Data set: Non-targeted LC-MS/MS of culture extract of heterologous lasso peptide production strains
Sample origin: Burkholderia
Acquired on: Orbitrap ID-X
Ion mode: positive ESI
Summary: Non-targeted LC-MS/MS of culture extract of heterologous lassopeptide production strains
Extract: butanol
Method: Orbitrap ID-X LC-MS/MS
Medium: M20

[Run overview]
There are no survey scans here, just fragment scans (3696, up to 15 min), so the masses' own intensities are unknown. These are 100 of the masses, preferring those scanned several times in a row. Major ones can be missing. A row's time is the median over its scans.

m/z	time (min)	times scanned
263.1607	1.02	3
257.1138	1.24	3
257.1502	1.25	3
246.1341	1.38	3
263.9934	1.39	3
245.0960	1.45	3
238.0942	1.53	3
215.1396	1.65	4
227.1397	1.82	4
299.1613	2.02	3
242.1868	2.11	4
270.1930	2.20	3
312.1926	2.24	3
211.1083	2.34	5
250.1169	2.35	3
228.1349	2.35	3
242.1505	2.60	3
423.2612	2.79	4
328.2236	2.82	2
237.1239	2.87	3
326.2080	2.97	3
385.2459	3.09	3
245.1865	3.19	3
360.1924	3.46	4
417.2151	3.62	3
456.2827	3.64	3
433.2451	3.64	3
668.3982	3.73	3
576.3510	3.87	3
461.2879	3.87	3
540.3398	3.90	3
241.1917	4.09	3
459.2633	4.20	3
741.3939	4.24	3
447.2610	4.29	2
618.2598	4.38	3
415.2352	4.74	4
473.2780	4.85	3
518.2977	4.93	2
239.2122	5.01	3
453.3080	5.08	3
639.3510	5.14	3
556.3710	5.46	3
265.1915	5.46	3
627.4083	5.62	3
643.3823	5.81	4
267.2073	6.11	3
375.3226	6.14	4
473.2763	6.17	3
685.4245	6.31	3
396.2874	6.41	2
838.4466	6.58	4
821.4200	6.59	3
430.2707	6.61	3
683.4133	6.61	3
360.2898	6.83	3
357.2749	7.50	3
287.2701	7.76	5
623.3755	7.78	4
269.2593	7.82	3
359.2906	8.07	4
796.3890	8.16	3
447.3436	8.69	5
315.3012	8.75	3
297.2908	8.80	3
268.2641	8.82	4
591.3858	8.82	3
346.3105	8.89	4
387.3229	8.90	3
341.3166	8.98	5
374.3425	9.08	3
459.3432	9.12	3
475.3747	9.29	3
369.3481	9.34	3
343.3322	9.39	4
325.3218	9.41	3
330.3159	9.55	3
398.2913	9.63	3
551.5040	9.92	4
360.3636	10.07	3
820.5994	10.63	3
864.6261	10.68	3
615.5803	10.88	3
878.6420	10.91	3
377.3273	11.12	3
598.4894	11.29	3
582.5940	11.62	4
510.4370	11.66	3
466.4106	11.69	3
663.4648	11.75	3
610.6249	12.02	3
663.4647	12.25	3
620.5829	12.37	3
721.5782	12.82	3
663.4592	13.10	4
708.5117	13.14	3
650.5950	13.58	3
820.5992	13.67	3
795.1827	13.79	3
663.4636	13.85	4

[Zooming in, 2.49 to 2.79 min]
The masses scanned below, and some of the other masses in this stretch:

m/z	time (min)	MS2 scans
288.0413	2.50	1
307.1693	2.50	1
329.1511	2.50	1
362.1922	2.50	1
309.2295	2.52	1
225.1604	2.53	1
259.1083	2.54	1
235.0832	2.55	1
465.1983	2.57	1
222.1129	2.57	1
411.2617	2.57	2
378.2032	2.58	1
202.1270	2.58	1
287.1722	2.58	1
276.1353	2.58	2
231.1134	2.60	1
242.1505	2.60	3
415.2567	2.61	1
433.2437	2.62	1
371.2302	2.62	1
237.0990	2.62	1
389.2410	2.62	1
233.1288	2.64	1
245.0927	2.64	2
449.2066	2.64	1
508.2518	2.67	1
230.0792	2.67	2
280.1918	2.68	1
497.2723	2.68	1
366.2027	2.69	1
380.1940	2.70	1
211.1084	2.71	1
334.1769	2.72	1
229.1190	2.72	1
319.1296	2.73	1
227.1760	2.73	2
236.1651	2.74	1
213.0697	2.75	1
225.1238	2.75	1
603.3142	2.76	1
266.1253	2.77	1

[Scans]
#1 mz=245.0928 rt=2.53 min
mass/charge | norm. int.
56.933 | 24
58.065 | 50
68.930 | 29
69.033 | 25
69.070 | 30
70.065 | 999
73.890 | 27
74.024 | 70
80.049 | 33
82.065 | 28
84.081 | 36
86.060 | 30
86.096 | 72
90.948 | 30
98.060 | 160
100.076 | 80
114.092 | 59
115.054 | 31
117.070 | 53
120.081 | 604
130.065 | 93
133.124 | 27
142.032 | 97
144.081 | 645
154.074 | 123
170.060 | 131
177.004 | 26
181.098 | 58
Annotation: The ion is C13H13N2O3+.
Peak assignments:
170.060: C11H8NO+ (loss of C2H5NO2)
154.074: C7H10N2O2+•
144.081: C10H10N+
130.065: C9H8N+
120.081: C8H10N+
117.070: C9H9+
98.060: C5H8NO+
74.024: C2H4NO2+
70.065: C4H8N+
58.065: C3H8N+
Structure candidates for C13H12N2O3 [M+H]+, most likely first:
0.11 2-[2-(1H-indol-3-yl)-4-oxoazetidin-1-yl]acetic acid, O=C(O)CN1C(=O)CC1c1c[nH]c2ccccc12
0.89 not listed

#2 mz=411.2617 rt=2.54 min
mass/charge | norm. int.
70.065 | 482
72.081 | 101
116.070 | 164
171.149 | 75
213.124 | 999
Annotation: [M+H]+ of C20H34N4O5; probably CC(C)C(N)C(=O)NC(C(=O)N1CCCC1C(=O)N1CCCC1C(=O)O)C(C)C or a near isomer. Likely class: Polypeptides.
Peak assignments:
213.124: C10H17N2O3+
171.149: C9H19N2O+
116.070: C5H10NO2+
72.081: C4H10N+
70.065: C4H8N+

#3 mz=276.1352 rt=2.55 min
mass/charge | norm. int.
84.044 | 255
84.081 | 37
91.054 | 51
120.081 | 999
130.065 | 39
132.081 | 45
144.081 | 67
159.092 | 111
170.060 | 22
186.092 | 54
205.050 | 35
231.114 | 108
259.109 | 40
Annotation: [M+H]+ of C14H17N3O3; a weak lead is tryptophylalanine, CC(NC(=O)C(N)Cc1c[nH]c2ccccc12)C(=O)O or something close to it. Likely class: Carboxylic acids and derivatives. This scan alone may not settle the call.
Peak assignments:
231.114: C13H15N2O2+ (loss of CH3NO)
186.092: C12H12NO+ (loss of C2H6N2O2)
159.092: C10H11N2+
144.081: C10H10N+
132.081: C9H10N+
120.081: C8H10N+
91.054: C7H7+
84.044: C4H6NO+

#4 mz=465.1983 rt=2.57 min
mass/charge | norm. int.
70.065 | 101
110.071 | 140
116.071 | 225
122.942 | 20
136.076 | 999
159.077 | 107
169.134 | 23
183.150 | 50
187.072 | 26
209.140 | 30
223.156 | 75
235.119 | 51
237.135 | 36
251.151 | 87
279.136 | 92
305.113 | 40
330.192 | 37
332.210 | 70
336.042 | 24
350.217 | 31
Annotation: C21H29N4O8+; most likely C21H28N4O8 as [M+H]+. No structure assigned.
Peak assignments:
305.113: C15H17N2O5+
251.151: C12H19N4O2+
235.119: C11H15N4O2+
223.156: C11H19N4O+
183.150: C10H19N2O+
159.077: C6H11N2O3+
136.076: C8H10NO+
116.071: C5H10NO2+
110.071: C5H8N3+
70.065: C4H8N+

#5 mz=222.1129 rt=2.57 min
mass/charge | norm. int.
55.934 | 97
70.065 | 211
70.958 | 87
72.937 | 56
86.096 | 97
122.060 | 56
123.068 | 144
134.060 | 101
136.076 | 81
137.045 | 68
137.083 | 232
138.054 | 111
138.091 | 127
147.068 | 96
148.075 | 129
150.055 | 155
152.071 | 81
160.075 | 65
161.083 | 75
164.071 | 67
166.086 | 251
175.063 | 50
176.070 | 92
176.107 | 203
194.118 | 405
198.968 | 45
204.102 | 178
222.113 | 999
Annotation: C12H16NO3+; most likely C12H15NO3 as [M+H]+. No structure assigned.
Peak assignments:
222.113: precursor
204.102: C12H14NO2+ (loss of H2O)
194.118: C11H16NO2+ (loss of CO)
176.107: C11H14NO+ (loss of CH2O2)
176.070: C10H10NO2+ (loss of C2H6O)
175.063: C10H9NO2+•
166.086: C9H12NO2+ (loss of C3H4O)
164.071: C9H10NO2+ (loss of C3H6O)
161.083: C10H11NO+•
160.075: C10H10NO+ (loss of C2H6O2)
152.071: C8H10NO2+ (loss of C4H6O)
150.055: C8H8NO2+ (loss of C4H8O)
148.075: C9H10NO+ (loss of C3H6O2)
147.068: C9H9NO+•
138.091: C8H12NO+ (loss of C4H4O2)
138.054: C7H8NO2+ (loss of C5H8O)
137.083: C8H11NO+•
136.076: C8H10NO+ (loss of C4H6O2)
134.060: C8H8NO+ (loss of C4H8O2)
123.068: C7H9NO+•
122.060: C7H8NO+
86.096: C5H12N+
70.065: C4H8N+

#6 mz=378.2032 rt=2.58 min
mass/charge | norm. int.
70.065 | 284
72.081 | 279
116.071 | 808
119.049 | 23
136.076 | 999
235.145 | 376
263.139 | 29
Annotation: C19H28N3O5+; most likely C19H27N3O5 as [M+H]+. No structure assigned.
Peak assignments:
235.145: C13H19N2O2+
136.076: C8H10NO+
116.071: C5H10NO2+
72.081: C4H10N+
70.065: C4H8N+
Structure candidates for C19H27N3O5 [M+H]+, most likely first:
0.27 Val-Tyr-Pro, CC(C)C(N)C(=O)NC(Cc1ccc(O)cc1)C(=O)N1CCCC1C(=O)O
0.20 Tyr-Val-Pro, CC(C)C(NC(=O)C(N)Cc1ccc(O)cc1)C(=O)N1CCCC1C(=O)O
0.53 not listed

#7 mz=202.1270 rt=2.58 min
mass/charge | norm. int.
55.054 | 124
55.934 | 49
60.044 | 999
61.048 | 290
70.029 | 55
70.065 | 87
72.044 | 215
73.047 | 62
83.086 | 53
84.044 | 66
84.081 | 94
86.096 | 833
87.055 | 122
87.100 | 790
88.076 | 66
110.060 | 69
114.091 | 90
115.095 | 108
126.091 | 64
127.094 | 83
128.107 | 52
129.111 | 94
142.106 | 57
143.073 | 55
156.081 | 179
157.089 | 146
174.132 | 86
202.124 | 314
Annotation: C9H17N2O3+; most likely C9H16N2O3 as [M+H]+. No structure assigned. The selected precursor is its M+1 isotope peak.

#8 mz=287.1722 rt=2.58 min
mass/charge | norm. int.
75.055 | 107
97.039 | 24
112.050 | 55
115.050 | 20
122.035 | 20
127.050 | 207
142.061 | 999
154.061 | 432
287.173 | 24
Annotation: C12H23N4O4+; most likely C12H22N4O4 as [M+H]+. No structure assigned.
Peak assignments:
287.173: precursor
154.061: C6H8N3O2+
142.061: C5H8N3O2+
127.050: C5H7N2O2+
112.050: C4H6N3O+
75.055: C2H7N2O+

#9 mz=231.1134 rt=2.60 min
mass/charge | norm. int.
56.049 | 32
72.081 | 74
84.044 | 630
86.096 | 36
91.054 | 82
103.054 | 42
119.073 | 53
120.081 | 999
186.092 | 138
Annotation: The ion is C13H15N2O2+.
Peak assignments:
186.092: C12H12NO+ (loss of CH3NO)
120.081: C8H10N+
103.054: C8H7+
91.054: C7H7+
84.044: C4H6NO+
72.081: C4H10N+

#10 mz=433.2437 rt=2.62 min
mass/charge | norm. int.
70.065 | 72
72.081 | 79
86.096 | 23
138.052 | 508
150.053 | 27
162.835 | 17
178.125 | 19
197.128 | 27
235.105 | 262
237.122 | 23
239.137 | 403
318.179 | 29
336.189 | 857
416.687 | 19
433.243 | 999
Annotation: Elutes with scan 2, and the two masses fit one molecule, C20H34N4O5, as [M+H]+ there and [M+Na]+ here. [M+Na]+ of C20H34N4O5; a weak lead is CC(C)C(N)C(=O)NC(C(=O)N1CCCC1C(=O)N1CCCC1C(=O)O)C(C)C or something close to it. Likely class: Polypeptides.
Peak assignments:
433.243: precursor
336.189: C15H27N3NaO4+ (loss of C5H7NO)
239.137: C10H20N2NaO3+
235.105: C10H16N2NaO3+
138.052: C5H9NNaO2+
72.081: C4H10N+
70.065: C4H8N+

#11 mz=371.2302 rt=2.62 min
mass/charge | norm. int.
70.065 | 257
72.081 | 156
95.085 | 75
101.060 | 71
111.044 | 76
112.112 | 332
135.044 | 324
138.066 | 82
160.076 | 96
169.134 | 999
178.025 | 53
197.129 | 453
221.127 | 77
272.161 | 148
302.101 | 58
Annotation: The ion is C17H31N4O5+. This scan alone may not settle the call.
Peak assignments:
272.161: C12H22N3O4+ (loss of C5H9NO)
197.129: C10H17N2O2+
178.025: C7H4N3O3+
169.134: C9H17N2O+
160.076: C10H10NO+
138.066: C6H8N3O+
135.044: C8H7O2+
112.112: C7H14N+
111.044: C6H7O2+
101.060: C5H9O2+
95.085: C7H11+
72.081: C4H10N+
70.065: C4H8N+
Structure candidates, most likely first:
0.04 Glu-Lys-Leu, CC(C)CC(NC(=O)C(CCCCN)NC(=O)C(N)CCC(=O)O)C(=O)O as [M+H-H2O]+
0.03 CC(C)CC(NC(=O)C(CCCCN)NC(=O)C1CCC(=O)N1)C(=O)O as [M+H]+ (in silico)
0.03 Glu-Lys-Ile, CCC(C)C(NC(=O)C(CCCCN)NC(=O)C(N)CCC(=O)O)C(=O)O as [M+H-H2O]+
0.90 not listed

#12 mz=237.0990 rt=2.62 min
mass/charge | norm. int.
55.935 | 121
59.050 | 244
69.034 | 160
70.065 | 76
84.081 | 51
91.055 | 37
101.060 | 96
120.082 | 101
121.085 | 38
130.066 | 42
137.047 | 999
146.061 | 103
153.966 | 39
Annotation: [M+H]+ of C10H12N4O3; a weak lead is Didanosine, O=c1nc[nH]c2c1ncn2C1CCC(CO)O1 or something close to it. Likely class: Imidazopyrimidines.
Peak assignments:
137.047: C7H7NO2+•
130.066: C9H8N+
120.082: C8H10N+
101.060: C5H9O2+
84.081: C5H10N+
70.065: C4H8N+
69.034: C4H5O+
59.050: C3H7O+
Structure candidates for C10H12N4O3 [M+H]+, most likely first:
0.46 Didanosine, O=c1nc[nH]c2c1ncn2C1CCC(CO)O1
0.06 COC(=O)CC(C)n1cnc2c(=O)[nH]cnc21 (in silico)
0.48 not listed

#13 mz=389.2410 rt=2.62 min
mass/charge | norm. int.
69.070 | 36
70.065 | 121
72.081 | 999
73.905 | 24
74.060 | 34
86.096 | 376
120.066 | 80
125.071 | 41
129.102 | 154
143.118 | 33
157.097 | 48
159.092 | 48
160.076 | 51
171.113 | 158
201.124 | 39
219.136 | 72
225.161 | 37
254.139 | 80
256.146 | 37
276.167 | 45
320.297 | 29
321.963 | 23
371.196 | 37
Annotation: C17H33N4O6+; most likely C17H32N4O6 as [M+H]+. No structure assigned.
Peak assignments:
254.139: C13H20NO4+
171.113: C8H15N2O2+
160.076: C10H10NO+
159.092: C10H11N2+
157.097: C7H13N2O2+
129.102: C6H13N2O+
125.071: C6H9N2O+
120.066: C4H10NO3+
86.096: C5H12N+
72.081: C4H10N+
70.065: C4H8N+
Structure candidates for C17H32N4O6 [M+H]+, most likely first:
0.13 CCC(C)C(NC(=O)CN)C(=O)NC(C(=O)NC(C(=O)O)C(C)O)C(C)C (in silico)
0.87 not listed

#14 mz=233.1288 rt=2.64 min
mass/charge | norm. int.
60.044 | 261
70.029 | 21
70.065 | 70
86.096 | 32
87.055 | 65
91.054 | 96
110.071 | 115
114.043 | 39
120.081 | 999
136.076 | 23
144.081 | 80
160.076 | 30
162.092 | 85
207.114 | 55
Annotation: Tentative composition C13H17N2O2+.
Peak assignments:
207.114: C11H15N2O2+ (loss of C2H2)
162.092: C10H12NO+ (loss of C3H5NO)
144.081: C10H10N+ (loss of C3H7NO2)
120.081: C8H10N+
91.054: C7H7+
87.055: C3H7N2O+
70.065: C4H8N+
60.044: C2H6NO+

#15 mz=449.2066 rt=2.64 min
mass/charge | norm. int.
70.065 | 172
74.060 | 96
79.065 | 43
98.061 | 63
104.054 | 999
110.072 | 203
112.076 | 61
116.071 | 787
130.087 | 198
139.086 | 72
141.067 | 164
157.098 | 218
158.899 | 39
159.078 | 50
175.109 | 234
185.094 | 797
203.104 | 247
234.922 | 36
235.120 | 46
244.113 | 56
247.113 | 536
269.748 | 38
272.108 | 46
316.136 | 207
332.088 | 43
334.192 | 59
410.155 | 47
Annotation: [M+H]+ of C18H32N4O7S; a weak lead is CSCCC(NC(=O)C(NC(=O)C(N)C(C)O)C(C)O)C(=O)N1CCCC1C(=O)O or something close to it.
Peak assignments:
316.136: C16H20N4OS+•
141.067: C6H9N2O2+
139.086: C7H11N2O+
116.071: C5H10NO2+
110.072: C5H8N3+
104.054: C4H10NS+
98.061: C5H8NO+
74.060: C3H8NO+
70.065: C4H8N+

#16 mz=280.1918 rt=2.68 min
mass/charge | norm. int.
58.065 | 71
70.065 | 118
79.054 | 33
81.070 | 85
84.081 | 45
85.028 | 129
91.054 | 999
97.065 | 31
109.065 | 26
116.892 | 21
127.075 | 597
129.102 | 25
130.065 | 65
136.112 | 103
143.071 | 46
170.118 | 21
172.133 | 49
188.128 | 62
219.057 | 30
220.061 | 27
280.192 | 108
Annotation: Tentative composition C16H26NO3+.
Peak assignments:
280.192: precursor
188.128: C9H18NO3+ (loss of C7H8)
172.133: C9H18NO2+
143.071: C7H11O3+
136.112: C9H14N+
130.065: C9H8N+
127.075: C7H11O2+
91.054: C7H7+
85.028: C4H5O2+
84.081: C5H10N+
81.070: C6H9+
70.065: C4H8N+
58.065: C3H8N+

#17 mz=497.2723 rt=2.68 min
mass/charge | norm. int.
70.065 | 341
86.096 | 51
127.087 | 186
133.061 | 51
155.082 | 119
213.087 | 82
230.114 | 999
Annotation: [M+H]+ of C22H36N6O7; a weak lead is CCC(C)C(NC(=O)C1CCCN1C(=O)CN)C(=O)N1CCCC1C(=O)NC(CC(N)=O)C(=O)O or something close to it. Likely class: Polypeptides.
Peak assignments:
230.114: C9H16N3O4+
213.087: C9H13N2O4+
155.082: C7H11N2O2+
133.061: C4H9N2O3+
127.087: C6H11N2O+
86.096: C5H12N+
70.065: C4H8N+
Structure candidates for C22H36N6O7 [M+H]+, most likely first:
0.20 CCC(C)C(NC(=O)C1CCCN1C(=O)CN)C(=O)N1CCCC1C(=O)NC(CC(N)=O)C(=O)O
0.06 CC(C)CC(NC(=O)C1CCCN1C(=O)CN)C(=O)N1CCCC1C(=O)NC(CC(N)=O)C(=O)O (in silico)
0.74 not listed

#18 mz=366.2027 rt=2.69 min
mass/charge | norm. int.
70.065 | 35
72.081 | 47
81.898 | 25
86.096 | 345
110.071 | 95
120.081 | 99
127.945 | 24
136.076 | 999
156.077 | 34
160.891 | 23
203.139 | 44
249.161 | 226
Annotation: [M+H]+ of C18H27N3O5; a weak lead is Tyr-Leu-Ala, CC(C)CC(NC(=O)C(N)Cc1ccc(O)cc1)C(=O)NC(C)C(=O)O or something close to it.
Peak assignments:
249.161: C14H21N2O2+
203.139: C9H19N2O3+
136.076: C8H10NO+
120.081: C8H10N+
110.071: C5H8N3+
86.096: C5H12N+
72.081: C4H10N+
Structure candidates for C18H27N3O5 [M+H]+, most likely first:
0.08 Tyr-Leu-Ala, CC(C)CC(NC(=O)C(N)Cc1ccc(O)cc1)C(=O)NC(C)C(=O)O
0.03 Tyr-Ile-Ala, CCC(C)C(NC(=O)C(N)Cc1ccc(O)cc1)C(=O)NC(C)C(=O)O
0.89 not listed

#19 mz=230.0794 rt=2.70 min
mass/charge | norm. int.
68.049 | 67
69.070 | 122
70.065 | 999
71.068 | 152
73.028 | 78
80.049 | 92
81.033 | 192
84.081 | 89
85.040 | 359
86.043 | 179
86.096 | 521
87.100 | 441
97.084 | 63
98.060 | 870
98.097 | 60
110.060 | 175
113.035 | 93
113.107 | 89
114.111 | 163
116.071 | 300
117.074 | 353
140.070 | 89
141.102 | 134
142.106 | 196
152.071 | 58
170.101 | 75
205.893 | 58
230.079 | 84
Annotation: Tentative composition C11H13NNaO3+. Another ion of the same compound would help confirm this.
Peak assignments:
230.079: precursor
152.071: C8H10NO2+ (loss of C3H3NaO)
140.070: C7H10NO2+ (loss of C4H3NaO)
116.071: C5H10NO2+
110.060: C6H8NO+
98.060: C5H8NO+
84.081: C5H10N+
81.033: C5H5O+
80.049: C5H6N+
73.028: C3H5O2+
70.065: C4H8N+
69.070: C5H9+
68.049: C4H6N+

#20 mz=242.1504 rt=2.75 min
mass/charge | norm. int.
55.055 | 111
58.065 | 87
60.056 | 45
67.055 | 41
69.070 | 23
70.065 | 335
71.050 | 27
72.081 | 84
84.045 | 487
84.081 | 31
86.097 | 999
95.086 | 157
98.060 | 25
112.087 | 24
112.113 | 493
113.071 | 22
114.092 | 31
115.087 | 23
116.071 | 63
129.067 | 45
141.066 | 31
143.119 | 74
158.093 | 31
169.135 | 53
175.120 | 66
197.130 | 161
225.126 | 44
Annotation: C11H20N3O3+; most likely C11H19N3O3 as [M+H]+. No structure assigned.
Peak assignments:
143.119: C7H15N2O+ (loss of C4H5NO2)
129.067: C5H9N2O2+
116.071: C5H10NO2+
112.113: C7H14N+
95.086: C7H11+
86.097: C5H12N+
84.045: C4H6NO+
72.081: C4H10N+
70.065: C4H8N+
67.055: C5H7+
58.065: C3H8N+
55.055: C4H7+
Structure candidates for C11H19N3O3 [M+H]+, most likely first:
0.28 CC(C)CC1NC(=O)C(CCC(N)=O)NC1=O
0.03 CC(C)CC1NC(=O)CNC(=O)C(C)NC1=O (in silico)
0.69 not listed

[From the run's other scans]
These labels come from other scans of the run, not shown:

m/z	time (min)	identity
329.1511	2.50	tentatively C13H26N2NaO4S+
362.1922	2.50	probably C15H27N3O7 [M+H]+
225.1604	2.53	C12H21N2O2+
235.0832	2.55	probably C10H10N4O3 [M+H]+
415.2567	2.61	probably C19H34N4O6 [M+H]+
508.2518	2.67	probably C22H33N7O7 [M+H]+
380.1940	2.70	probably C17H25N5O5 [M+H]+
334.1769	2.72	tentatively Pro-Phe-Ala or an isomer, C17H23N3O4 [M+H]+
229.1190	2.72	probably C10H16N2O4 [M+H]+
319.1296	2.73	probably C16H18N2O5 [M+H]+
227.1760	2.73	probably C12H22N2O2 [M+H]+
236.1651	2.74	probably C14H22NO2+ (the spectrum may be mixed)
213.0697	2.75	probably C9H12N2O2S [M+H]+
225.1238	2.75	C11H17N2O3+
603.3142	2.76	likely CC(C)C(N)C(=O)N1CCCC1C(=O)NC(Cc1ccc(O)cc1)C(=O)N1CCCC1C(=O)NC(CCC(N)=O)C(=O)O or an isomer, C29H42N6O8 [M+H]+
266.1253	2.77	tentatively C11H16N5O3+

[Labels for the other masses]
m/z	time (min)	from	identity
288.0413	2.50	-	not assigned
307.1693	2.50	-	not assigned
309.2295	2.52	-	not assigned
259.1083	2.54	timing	probably [M+H-NH3]+ of the molecule that gives 276.1353 (tentatively tryptophylalanine or an isomer)
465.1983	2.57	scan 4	probably C21H28N4O8 [M+H]+
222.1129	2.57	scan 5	probably C12H15NO3 [M+H]+
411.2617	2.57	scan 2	likely CC(C)C(N)C(=O)NC(C(=O)N1CCCC1C(=O)N1CCCC1C(=O)O)C(C)C or an isomer, C20H34N4O5 [M+H]+
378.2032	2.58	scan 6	probably C19H27N3O5 [M+H]+
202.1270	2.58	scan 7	perhaps an isotope peak of C9H17N2O3+
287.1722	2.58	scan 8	probably C12H22N4O4 [M+H]+
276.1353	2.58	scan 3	tentatively tryptophylalanine or an isomer, C14H17N3O3 [M+H]+
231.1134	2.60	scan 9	C13H15N2O2+
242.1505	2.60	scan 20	probably C11H19N3O3 [M+H]+
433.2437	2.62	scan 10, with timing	probably [M+Na]+ of the molecule that gives 411.2617 (C20H34N4O5)
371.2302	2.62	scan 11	probably C17H31N4O5+
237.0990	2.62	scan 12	tentatively Didanosine or an isomer, C10H12N4O3 [M+H]+
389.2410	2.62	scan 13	probably C17H32N4O6 [M+H]+
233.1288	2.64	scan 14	tentatively C13H17N2O2+
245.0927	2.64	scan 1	C13H13N2O3+
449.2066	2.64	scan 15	tentatively CSCCC(NC(=O)C(NC(=O)C(N)C(C)O)C(C)O)C(=O)N1CCCC1C(=O)O or an isomer, C18H32N4O7S [M+H]+
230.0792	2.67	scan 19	tentatively C11H13NNaO3+
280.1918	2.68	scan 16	tentatively C16H26NO3+
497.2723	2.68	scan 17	tentatively CCC(C)C(NC(=O)C1CCCN1C(=O)CN)C(=O)N1CCCC1C(=O)NC(CC(N)=O)C(=O)O or an isomer, C22H36N6O7 [M+H]+
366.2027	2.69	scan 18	tentatively Tyr-Leu-Ala or an isomer, C18H27N3O5 [M+H]+
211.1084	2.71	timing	probably [M+H-H2O]+ of the molecule that gives 229.1190 (C10H16N2O4)

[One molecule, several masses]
- At 2.57 min, 2 masses probably come from one molecule, likely CC(C)C(N)C(=O)NC(C(=O)N1CCCC1C(=O)N1CCCC1C(=O)O)C(C)C or an isomer (C20H34N4O5): 411.2617 [M+H]+ and 433.2437 [M+Na]+.
- At 2.58 min, 2 masses probably come from one molecule, tentatively tryptophylalanine or an isomer (C14H17N3O3): 276.1353 [M+H]+ and 259.1083 [M+H-NH3]+.
- At 2.72 min, 2 masses probably come from one molecule, C10H16N2O4: 229.1190 [M+H]+ and 211.1084 [M+H-H2O]+.